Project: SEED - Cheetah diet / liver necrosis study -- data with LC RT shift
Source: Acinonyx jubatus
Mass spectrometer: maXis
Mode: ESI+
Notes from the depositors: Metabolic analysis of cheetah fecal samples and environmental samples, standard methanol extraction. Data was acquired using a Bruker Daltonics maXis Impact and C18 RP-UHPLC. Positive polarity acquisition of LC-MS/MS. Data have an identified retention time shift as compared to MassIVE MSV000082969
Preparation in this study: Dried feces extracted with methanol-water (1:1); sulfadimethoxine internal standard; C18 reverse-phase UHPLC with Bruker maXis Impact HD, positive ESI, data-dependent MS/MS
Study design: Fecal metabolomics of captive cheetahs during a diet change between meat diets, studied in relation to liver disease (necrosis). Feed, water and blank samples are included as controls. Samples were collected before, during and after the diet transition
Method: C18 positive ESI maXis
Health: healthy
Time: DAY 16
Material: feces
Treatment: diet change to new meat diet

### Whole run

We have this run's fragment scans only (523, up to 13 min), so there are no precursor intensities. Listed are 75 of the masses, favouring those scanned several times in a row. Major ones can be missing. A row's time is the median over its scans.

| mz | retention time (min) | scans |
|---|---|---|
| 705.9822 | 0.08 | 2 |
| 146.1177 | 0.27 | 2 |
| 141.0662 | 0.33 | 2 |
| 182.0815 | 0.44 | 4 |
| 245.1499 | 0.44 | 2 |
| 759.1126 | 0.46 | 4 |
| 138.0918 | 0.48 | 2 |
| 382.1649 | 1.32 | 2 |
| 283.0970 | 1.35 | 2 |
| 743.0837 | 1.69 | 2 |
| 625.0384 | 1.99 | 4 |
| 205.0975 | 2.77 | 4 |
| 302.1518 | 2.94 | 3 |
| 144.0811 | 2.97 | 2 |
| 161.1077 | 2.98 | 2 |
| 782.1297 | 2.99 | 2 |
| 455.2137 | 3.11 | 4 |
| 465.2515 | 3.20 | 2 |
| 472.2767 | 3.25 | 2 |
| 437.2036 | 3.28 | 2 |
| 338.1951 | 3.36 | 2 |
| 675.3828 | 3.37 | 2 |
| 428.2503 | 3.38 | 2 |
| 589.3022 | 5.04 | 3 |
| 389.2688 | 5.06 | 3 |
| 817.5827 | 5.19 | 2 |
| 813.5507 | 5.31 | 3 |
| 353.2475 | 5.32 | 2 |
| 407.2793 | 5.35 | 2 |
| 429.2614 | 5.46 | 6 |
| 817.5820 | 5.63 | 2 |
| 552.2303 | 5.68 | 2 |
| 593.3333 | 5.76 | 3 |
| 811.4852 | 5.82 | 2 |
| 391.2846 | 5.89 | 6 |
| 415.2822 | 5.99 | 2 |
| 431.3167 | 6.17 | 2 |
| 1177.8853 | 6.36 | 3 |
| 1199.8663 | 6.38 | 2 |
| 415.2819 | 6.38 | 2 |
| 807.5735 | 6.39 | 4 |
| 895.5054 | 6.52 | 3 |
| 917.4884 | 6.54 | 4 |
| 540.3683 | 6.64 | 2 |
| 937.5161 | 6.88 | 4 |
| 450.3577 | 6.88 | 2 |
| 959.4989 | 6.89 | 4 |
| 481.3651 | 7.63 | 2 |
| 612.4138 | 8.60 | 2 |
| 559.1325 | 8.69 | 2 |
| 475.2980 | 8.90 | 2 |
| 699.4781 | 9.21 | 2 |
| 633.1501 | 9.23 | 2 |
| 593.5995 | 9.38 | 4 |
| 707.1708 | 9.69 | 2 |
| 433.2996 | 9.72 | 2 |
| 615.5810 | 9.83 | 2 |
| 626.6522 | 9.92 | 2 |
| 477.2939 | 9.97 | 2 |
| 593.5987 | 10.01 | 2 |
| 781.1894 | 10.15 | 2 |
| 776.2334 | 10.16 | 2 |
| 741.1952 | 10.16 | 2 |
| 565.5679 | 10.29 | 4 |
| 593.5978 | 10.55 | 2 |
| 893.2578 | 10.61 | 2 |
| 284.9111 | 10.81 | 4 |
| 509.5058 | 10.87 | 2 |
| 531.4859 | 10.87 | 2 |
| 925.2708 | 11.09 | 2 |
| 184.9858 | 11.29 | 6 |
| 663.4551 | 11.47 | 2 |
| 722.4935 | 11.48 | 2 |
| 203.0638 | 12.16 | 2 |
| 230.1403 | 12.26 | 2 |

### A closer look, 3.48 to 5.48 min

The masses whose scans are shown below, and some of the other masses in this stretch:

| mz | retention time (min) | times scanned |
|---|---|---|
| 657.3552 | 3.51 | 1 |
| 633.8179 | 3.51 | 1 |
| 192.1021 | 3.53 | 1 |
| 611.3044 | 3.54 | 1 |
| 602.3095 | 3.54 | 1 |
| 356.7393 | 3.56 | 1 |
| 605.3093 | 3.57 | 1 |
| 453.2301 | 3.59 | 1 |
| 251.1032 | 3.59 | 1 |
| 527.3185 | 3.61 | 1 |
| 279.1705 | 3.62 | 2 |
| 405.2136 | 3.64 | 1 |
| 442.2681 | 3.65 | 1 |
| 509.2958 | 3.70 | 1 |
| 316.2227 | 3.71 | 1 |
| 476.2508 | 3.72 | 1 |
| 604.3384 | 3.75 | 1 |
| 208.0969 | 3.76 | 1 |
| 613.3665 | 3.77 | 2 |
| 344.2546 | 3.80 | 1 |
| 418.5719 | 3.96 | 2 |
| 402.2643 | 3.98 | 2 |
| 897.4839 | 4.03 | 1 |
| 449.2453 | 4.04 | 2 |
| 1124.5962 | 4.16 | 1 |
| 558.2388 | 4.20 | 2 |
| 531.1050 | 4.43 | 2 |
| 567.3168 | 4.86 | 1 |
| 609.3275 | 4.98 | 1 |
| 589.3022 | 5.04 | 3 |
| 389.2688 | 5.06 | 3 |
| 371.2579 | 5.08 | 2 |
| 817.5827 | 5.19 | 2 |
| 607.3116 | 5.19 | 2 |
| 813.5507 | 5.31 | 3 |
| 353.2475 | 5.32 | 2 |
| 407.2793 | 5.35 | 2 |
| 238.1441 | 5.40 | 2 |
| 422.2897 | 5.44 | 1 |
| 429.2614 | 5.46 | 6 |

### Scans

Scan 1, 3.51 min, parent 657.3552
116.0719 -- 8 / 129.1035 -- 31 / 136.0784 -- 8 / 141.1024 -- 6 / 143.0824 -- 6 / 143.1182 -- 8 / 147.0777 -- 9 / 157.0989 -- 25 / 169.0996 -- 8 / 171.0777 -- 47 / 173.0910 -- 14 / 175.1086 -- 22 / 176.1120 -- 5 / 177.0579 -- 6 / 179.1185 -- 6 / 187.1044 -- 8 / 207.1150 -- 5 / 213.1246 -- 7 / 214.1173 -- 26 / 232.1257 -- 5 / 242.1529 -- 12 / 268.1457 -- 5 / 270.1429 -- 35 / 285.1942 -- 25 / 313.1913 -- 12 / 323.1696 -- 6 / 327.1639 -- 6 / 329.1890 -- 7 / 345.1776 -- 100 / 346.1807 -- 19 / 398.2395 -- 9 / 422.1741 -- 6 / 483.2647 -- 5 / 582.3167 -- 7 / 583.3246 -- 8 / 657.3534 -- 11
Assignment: Tentative composition C28H49N8O10+. (p = 0.66).
Annotated peaks:
  657.3534 = C28H49N8O10+ precursor
  582.3167 = C27H44N5O9+ (CH5N3O lost)
  329.1890 = C8H25N8O6+
  327.1639 = C9H23N6O7+
  313.1913 = C19H25N2O2+
  268.1457 = C16H18N3O+
  214.1173 = C7H14N6O2+•
  213.1246 = C10H17N2O3+
  179.1185 = C10H15N2O+
  175.1086 = C7H15N2O3+
  171.0777 = C7H11N2O3+
  147.0777 = C5H11N2O3+
  143.1182 = C7H15N2O+
  143.0824 = C6H11N2O2+
  141.1024 = C7H13N2O+
  129.1035 = C6H13N2O+
  116.0719 = C5H10NO2+

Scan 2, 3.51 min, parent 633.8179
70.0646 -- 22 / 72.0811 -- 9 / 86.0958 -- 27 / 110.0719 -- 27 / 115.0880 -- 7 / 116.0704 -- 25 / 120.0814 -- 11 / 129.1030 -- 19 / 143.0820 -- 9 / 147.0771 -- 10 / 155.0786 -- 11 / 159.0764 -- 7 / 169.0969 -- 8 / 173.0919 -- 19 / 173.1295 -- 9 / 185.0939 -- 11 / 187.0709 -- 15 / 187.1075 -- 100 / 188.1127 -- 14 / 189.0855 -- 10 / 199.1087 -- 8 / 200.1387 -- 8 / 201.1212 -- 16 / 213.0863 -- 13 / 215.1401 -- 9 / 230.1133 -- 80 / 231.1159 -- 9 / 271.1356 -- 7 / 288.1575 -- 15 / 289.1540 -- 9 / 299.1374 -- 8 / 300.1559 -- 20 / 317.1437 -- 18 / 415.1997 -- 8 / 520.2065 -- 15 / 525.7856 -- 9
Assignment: By mass alone: 173.1295 C8H17N2O2+, 159.0764 C6H11N2O3+, 147.0771 C5H11N2O3+, 143.0820 C6H11N2O2+, 129.1030 C6H13N2O+, 120.0814 C8H10N+, 116.0704 C5H10NO2+, 110.0719 C5H8N3+, 72.0811 C4H10N+.

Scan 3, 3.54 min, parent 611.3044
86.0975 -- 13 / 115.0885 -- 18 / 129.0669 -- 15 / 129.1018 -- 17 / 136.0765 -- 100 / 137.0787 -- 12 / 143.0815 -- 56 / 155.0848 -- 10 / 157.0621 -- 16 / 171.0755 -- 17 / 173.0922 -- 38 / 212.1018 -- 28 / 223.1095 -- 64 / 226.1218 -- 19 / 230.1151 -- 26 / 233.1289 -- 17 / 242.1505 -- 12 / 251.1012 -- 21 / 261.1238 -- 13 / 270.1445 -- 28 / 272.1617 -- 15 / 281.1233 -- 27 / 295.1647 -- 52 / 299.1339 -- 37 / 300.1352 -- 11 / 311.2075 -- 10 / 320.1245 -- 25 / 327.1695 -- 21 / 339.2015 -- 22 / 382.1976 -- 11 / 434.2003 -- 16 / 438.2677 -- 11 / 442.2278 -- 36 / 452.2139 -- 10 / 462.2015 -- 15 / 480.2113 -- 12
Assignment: Tentative composition C27H43N6O10+. (p = 0.89). Likely class: Polypeptides.
Annotated peaks:
  480.2113 = C21H30N5O8+
  452.2139 = C20H30N5O7+
  382.1976 = C18H28N3O6+
  339.2015 = C15H31O8+
  320.1245 = C15H18N3O5+
  311.2075 = C14H31O7+
  299.1339 = C11H23O9+
  295.1647 = C13H21N5O3+•
  281.1233 = C11H21O8+
  272.1617 = C12H22N3O4+
  270.1445 = C10H18N6O3+•
  261.1238 = C14H17N2O3+
  242.1505 = C11H20N3O3+
  233.1289 = C13H17N2O2+
  230.1151 = C9H16N3O4+
  226.1218 = C13H14N4+•
  173.0922 = C7H13N2O3+
  171.0755 = C5H9N5O2+•
  157.0621 = C6H9N2O3+
  143.0815 = C6H11N2O2+
  136.0765 = C8H10NO+
  129.1018 = C6H13N2O+
  129.0669 = C5H9N2O2+
  86.0975 = C5H12N+

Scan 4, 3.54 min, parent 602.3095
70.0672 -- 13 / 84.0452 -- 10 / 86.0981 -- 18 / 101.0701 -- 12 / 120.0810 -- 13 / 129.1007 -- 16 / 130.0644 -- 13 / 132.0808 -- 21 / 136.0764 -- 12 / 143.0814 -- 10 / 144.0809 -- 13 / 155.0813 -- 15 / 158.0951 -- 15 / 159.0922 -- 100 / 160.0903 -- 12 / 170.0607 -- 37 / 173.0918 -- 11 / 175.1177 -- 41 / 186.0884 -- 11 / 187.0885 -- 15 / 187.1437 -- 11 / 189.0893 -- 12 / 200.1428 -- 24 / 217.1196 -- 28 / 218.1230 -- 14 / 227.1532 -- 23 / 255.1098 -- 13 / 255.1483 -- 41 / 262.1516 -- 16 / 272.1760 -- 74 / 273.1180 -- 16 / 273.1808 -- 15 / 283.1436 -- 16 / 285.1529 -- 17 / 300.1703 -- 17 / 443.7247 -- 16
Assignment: Tentative composition C28H48N3O9S+. This spectrum alone may not be enough to confirm it. (p = 0.68).
Annotated peaks:
  285.1529 = C15H25O3S+
  273.1180 = C9H21O9+
  272.1760 = C16H22N3O+
  262.1516 = C15H22N2S+•
  217.1196 = C9H17N2O4+
  189.0893 = C10H11N3O+•
  187.1437 = C9H19N2O2+
  186.0884 = C7H12N3O3+
  173.0918 = C7H13N2O3+
  160.0903 = C6H14N3S+
  159.0922 = C10H11N2+
  155.0813 = C7H11N2O2+
  144.0809 = C10H10N+
  143.0814 = C6H11N2O2+
  136.0764 = C8H10NO+
  132.0808 = C9H10N+
  120.0810 = C8H10N+
  84.0452 = C4H6NO+

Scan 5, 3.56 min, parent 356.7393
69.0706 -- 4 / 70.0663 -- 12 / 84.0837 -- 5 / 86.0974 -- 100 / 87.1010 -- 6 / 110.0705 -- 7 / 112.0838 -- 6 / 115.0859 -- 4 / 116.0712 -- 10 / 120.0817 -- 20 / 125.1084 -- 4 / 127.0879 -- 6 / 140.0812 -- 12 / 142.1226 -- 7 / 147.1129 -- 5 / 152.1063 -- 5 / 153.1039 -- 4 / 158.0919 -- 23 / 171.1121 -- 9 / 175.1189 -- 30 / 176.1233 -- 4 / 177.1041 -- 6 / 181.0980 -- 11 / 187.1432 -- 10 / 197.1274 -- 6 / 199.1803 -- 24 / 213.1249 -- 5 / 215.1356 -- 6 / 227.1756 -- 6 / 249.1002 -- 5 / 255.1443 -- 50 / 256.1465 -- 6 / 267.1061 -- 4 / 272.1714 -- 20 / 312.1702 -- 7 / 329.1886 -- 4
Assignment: By mass alone: 120.0817 C8H10N+, 116.0712 C5H10NO2+.

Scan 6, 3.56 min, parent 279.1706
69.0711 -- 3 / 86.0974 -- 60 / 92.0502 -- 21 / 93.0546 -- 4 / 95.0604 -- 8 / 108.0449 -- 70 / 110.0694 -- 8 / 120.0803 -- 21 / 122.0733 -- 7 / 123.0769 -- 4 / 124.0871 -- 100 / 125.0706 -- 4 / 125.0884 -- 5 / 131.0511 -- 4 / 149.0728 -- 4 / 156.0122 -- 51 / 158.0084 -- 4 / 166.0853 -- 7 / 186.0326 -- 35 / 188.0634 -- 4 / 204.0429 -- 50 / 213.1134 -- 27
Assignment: Tentative composition C15H23N2O3+.

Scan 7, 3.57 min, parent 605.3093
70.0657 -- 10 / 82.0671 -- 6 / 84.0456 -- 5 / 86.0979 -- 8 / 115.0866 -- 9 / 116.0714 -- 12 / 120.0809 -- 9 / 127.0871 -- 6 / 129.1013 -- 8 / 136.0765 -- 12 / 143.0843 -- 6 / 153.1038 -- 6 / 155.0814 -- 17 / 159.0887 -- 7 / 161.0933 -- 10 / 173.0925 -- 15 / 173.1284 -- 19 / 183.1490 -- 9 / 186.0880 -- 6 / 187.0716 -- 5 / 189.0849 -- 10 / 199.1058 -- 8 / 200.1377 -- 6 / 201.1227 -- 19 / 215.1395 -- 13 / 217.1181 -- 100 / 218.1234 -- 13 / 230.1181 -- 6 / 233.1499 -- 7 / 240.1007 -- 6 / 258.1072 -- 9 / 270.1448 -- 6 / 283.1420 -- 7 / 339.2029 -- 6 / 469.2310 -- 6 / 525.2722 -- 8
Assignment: By mass alone: 173.0925 C7H13N2O3+, 136.0765 C8H10NO+, 127.0871 C6H11N2O+, 120.0809 C8H10N+, 116.0714 C5H10NO2+, 115.0866 C5H11N2O+, 70.0657 C4H8N+.

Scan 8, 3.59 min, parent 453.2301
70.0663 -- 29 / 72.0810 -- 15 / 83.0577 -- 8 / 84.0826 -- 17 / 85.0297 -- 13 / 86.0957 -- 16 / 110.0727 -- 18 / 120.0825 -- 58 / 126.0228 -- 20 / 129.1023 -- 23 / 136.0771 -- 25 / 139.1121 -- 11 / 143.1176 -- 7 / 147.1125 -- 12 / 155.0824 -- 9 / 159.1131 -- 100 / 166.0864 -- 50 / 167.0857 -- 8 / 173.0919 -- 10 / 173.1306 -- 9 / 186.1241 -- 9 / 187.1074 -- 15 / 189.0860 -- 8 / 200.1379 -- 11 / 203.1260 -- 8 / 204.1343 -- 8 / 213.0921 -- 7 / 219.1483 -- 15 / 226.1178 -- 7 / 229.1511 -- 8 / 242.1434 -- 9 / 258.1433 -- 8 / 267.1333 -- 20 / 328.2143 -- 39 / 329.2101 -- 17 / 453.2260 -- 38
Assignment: By mass alone: 159.1131 C7H15N2O2+, 155.0824 C7H11N2O2+, 139.1121 C9H15O+, 129.1023 C6H13N2O+, 72.0810 C4H10N+.

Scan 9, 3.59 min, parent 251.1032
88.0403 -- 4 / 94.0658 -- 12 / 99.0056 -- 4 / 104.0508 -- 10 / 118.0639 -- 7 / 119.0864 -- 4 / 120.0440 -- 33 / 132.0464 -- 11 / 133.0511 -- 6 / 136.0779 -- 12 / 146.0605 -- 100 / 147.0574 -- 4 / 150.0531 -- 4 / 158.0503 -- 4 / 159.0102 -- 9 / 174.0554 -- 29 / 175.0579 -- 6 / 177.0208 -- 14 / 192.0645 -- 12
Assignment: Ion C12H15N2O4+, likely [M+H]+ of C12H14N2O4; structure open. This scan alone may not settle the call. (p = 0.84).
Chance of each structure for C12H14N2O4 [M+H]+:
  2-acetamido-4-(2-aminophenyl)-4-oxobutanoic acid, CC(=O)NC(CC(=O)c1ccccc1N)C(=O)O (8%)
  4-(2-acetamidophenyl)-2-amino-4-oxobutanoic acid, CC(=O)Nc1ccccc1C(=O)CC(N)C(=O)O (4%)
  none of these (88%)
Annotated peaks:
  174.0554 = C10H8NO2+ (C2H7NO2 lost)
  146.0605 = C9H8NO+
  120.0440 = C7H6NO+
  94.0658 = C6H8N+

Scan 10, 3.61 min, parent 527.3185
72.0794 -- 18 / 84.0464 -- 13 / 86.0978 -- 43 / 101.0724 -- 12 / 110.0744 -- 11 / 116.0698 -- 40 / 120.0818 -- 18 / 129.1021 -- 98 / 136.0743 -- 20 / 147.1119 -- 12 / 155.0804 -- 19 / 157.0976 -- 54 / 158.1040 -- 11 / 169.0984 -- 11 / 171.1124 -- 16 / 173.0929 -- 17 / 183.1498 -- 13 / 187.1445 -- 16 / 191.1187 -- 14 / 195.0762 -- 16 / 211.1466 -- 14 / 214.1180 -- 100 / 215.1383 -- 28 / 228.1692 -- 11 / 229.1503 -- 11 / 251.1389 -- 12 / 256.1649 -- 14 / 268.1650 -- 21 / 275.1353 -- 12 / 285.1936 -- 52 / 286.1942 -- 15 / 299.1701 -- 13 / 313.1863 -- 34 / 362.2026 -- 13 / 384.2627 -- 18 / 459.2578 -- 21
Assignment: Ion C24H43N6O7+, likely [M+H]+ of C24H42N6O7; structure open. (p = 0.85).
Chance of each structure for C24H42N6O7 [M+H]+:
  CC(C)C(NC(=O)CN)C(=O)NCC(=O)NC(C(=O)NC(C(=O)N1CCCC1C(=O)O)C(C)C)C(C)C (in silico) (15%)
  none of these (85%)
Annotated peaks:
  459.2578 = C19H35N6O7+ (C5H8 lost)
  285.1936 = C13H25N4O3+
  275.1353 = C10H19N4O5+
  268.1650 = C11H20N6O2+•
  256.1649 = C10H20N6O2+•
  251.1389 = C13H19N2O3+
  214.1180 = C7H14N6O2+•
  195.0762 = C9H11N2O3+
  191.1187 = C11H15N2O+
  187.1445 = C9H19N2O2+
  183.1498 = C10H19N2O+
  173.0929 = C7H13N2O3+
  169.0984 = C8H13N2O2+
  158.1040 = C5H12N5O+
  157.0976 = C7H13N2O2+
  155.0804 = C5H9N5O+•
  129.1021 = C6H13N2O+
  120.0818 = C8H10N+

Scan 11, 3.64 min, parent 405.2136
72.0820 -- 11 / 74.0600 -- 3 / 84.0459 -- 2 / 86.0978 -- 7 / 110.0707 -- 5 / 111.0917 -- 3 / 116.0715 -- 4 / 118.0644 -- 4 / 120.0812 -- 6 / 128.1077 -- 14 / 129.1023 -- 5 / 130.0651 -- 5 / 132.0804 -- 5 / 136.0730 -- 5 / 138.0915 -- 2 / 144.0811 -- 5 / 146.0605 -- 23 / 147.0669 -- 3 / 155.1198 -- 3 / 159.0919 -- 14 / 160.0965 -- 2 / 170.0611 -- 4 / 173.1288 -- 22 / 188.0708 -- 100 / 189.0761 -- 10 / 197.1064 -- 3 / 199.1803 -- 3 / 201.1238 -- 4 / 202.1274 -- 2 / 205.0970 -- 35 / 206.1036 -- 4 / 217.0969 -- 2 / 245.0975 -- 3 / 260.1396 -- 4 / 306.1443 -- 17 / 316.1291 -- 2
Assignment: Likely CC(C)C(N)C(=O)NC(C(=O)NC(Cc1c[nH]c2ccccc12)C(=O)O)C(C)O or a close isomer (C20H28N4O5, [M+H]+). (p = 0.73). Likely class: Polypeptides.
Annotated peaks:
  205.0970 = C11H13N2O2+
  201.1238 = C9H17N2O3+
  188.0708 = C11H10NO2+
  173.1288 = C8H17N2O2+
  159.0919 = C10H11N2+
  146.0605 = C9H8NO+
  144.0811 = C10H10N+
  132.0804 = C9H10N+
  130.0651 = C9H8N+
  129.1023 = C6H13N2O+
  128.1077 = C7H14NO+
  120.0812 = C8H10N+
  110.0707 = C5H8N3+

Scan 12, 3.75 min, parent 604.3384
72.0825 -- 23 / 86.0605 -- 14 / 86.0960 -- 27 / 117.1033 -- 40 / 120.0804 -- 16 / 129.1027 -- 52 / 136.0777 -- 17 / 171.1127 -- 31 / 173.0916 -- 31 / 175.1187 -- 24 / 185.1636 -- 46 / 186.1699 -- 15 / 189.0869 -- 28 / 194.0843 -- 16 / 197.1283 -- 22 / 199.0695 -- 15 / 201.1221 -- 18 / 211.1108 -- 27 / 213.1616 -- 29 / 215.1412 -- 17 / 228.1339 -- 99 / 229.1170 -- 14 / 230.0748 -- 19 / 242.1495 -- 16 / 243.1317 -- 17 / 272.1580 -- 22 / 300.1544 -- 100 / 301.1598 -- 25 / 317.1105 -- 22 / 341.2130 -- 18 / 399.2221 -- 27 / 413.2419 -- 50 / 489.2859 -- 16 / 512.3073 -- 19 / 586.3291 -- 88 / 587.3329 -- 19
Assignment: Precursor loses H2O to 586.3291. By mass alone: 129.1027 C6H13N2O+, 86.0605 C4H8NO+.

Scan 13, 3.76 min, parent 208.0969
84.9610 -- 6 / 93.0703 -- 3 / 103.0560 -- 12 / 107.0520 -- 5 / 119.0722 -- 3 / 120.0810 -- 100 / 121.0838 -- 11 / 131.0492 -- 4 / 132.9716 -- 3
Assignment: Ion C11H14NO3+, likely [M+H]+ of C11H13NO3; structure open. This scan alone may not settle the call. (p = 0.92).
Chance of each structure for C11H13NO3 [M+H]+:
  N-acetylphenylalanine, CC(=O)NC(Cc1ccccc1)C(=O)O (16%)
  none of these (84%)
Annotated peaks:
  120.0810 = C8H10N+ (C3H4O3 lost)

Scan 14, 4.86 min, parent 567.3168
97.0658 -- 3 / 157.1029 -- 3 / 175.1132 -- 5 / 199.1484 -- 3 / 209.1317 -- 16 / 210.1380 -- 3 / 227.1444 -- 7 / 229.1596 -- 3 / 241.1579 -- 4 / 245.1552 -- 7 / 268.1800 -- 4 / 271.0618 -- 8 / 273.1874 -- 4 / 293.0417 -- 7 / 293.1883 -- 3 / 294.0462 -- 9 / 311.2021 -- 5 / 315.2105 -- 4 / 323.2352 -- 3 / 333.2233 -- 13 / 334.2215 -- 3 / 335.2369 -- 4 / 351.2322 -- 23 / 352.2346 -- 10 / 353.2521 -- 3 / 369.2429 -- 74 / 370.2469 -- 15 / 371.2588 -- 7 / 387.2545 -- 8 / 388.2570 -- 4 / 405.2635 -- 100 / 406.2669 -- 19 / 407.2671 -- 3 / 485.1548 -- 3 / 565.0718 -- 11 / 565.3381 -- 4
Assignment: Tentative composition C30H47O10+. (p = 0.87). Likely class: Steroids and steroid derivatives.
Annotated peaks:
  405.2635 = C24H37O5+
  387.2545 = C24H35O4+
  371.2588 = C24H35O3+
  369.2429 = C24H33O3+
  311.2021 = C21H27O2+
  271.0618 = C15H11O5+
  245.1552 = C16H21O2+
  227.1444 = C16H19O+
  175.1132 = C12H15O+

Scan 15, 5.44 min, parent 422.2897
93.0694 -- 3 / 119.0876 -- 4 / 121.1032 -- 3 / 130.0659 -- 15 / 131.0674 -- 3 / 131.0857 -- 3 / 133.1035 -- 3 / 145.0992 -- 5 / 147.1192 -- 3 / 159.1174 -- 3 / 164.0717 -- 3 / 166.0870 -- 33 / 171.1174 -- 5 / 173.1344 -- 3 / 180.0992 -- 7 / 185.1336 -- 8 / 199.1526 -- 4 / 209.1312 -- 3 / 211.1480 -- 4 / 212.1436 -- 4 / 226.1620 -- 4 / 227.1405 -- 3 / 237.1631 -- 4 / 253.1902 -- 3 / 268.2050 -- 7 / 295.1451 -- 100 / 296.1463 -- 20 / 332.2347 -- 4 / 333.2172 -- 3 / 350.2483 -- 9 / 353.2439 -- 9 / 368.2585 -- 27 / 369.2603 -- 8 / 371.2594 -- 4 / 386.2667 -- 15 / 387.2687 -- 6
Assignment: Precursor loses 3 H2O to 368.2585. By mass alone: 171.1174 C13H15+, 166.0870 C9H12NO2+, 130.0659 C9H8N+.

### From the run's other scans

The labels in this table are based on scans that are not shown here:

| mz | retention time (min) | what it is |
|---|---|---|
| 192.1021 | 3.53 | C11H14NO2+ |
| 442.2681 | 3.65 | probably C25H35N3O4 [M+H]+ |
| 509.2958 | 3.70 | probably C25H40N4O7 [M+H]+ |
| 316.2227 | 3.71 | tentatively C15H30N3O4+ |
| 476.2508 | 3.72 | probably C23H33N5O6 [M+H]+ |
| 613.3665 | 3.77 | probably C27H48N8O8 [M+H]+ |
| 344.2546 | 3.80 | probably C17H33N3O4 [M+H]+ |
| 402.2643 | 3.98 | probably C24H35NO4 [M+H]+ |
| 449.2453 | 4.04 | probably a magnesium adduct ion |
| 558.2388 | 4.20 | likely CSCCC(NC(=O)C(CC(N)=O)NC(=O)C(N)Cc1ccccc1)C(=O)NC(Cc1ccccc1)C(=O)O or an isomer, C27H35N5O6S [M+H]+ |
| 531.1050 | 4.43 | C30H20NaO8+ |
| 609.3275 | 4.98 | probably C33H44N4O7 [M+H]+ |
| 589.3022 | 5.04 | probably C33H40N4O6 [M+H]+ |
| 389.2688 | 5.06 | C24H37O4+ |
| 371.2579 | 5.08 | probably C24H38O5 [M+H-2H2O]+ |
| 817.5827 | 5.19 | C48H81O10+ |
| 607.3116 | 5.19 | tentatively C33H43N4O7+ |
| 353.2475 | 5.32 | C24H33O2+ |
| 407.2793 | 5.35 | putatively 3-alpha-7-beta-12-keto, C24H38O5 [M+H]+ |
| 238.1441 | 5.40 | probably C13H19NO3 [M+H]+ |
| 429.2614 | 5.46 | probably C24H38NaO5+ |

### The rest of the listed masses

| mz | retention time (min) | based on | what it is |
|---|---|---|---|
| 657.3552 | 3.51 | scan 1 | tentatively C28H49N8O10+ |
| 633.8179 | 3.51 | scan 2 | no label |
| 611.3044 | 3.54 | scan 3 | tentatively C27H43N6O10+ |
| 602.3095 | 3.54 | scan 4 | tentatively C28H48N3O9S+ |
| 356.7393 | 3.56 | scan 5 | no label |
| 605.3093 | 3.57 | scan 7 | no label |
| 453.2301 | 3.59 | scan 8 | no label |
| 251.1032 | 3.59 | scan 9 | probably C12H14N2O4 [M+H]+ |
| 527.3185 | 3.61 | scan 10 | probably C24H42N6O7 [M+H]+ |
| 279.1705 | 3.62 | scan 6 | tentatively C15H23N2O3+ |
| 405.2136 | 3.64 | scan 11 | likely CC(C)C(N)C(=O)NC(C(=O)NC(Cc1c[nH]c2ccccc12)C(=O)O)C(C)O or an isomer, C20H28N4O5 [M+H]+ |
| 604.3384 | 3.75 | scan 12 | no label |
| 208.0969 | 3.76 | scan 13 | probably C11H13NO3 [M+H]+ |
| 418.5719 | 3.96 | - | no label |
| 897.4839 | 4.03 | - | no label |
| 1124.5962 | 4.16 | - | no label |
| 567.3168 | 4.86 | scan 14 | tentatively C30H47O10+ |
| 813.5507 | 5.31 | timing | probably [2M+H]+ of the molecule that gives 407.2793 (putatively 3-alpha-7-beta-12-keto) |
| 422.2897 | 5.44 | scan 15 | no label |

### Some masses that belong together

- At 5.35 min, 2 masses probably come from one molecule, putatively 3-alpha-7-beta-12-keto (C24H38O5): 407.2793 [M+H]+ and 813.5507 [2M+H]+.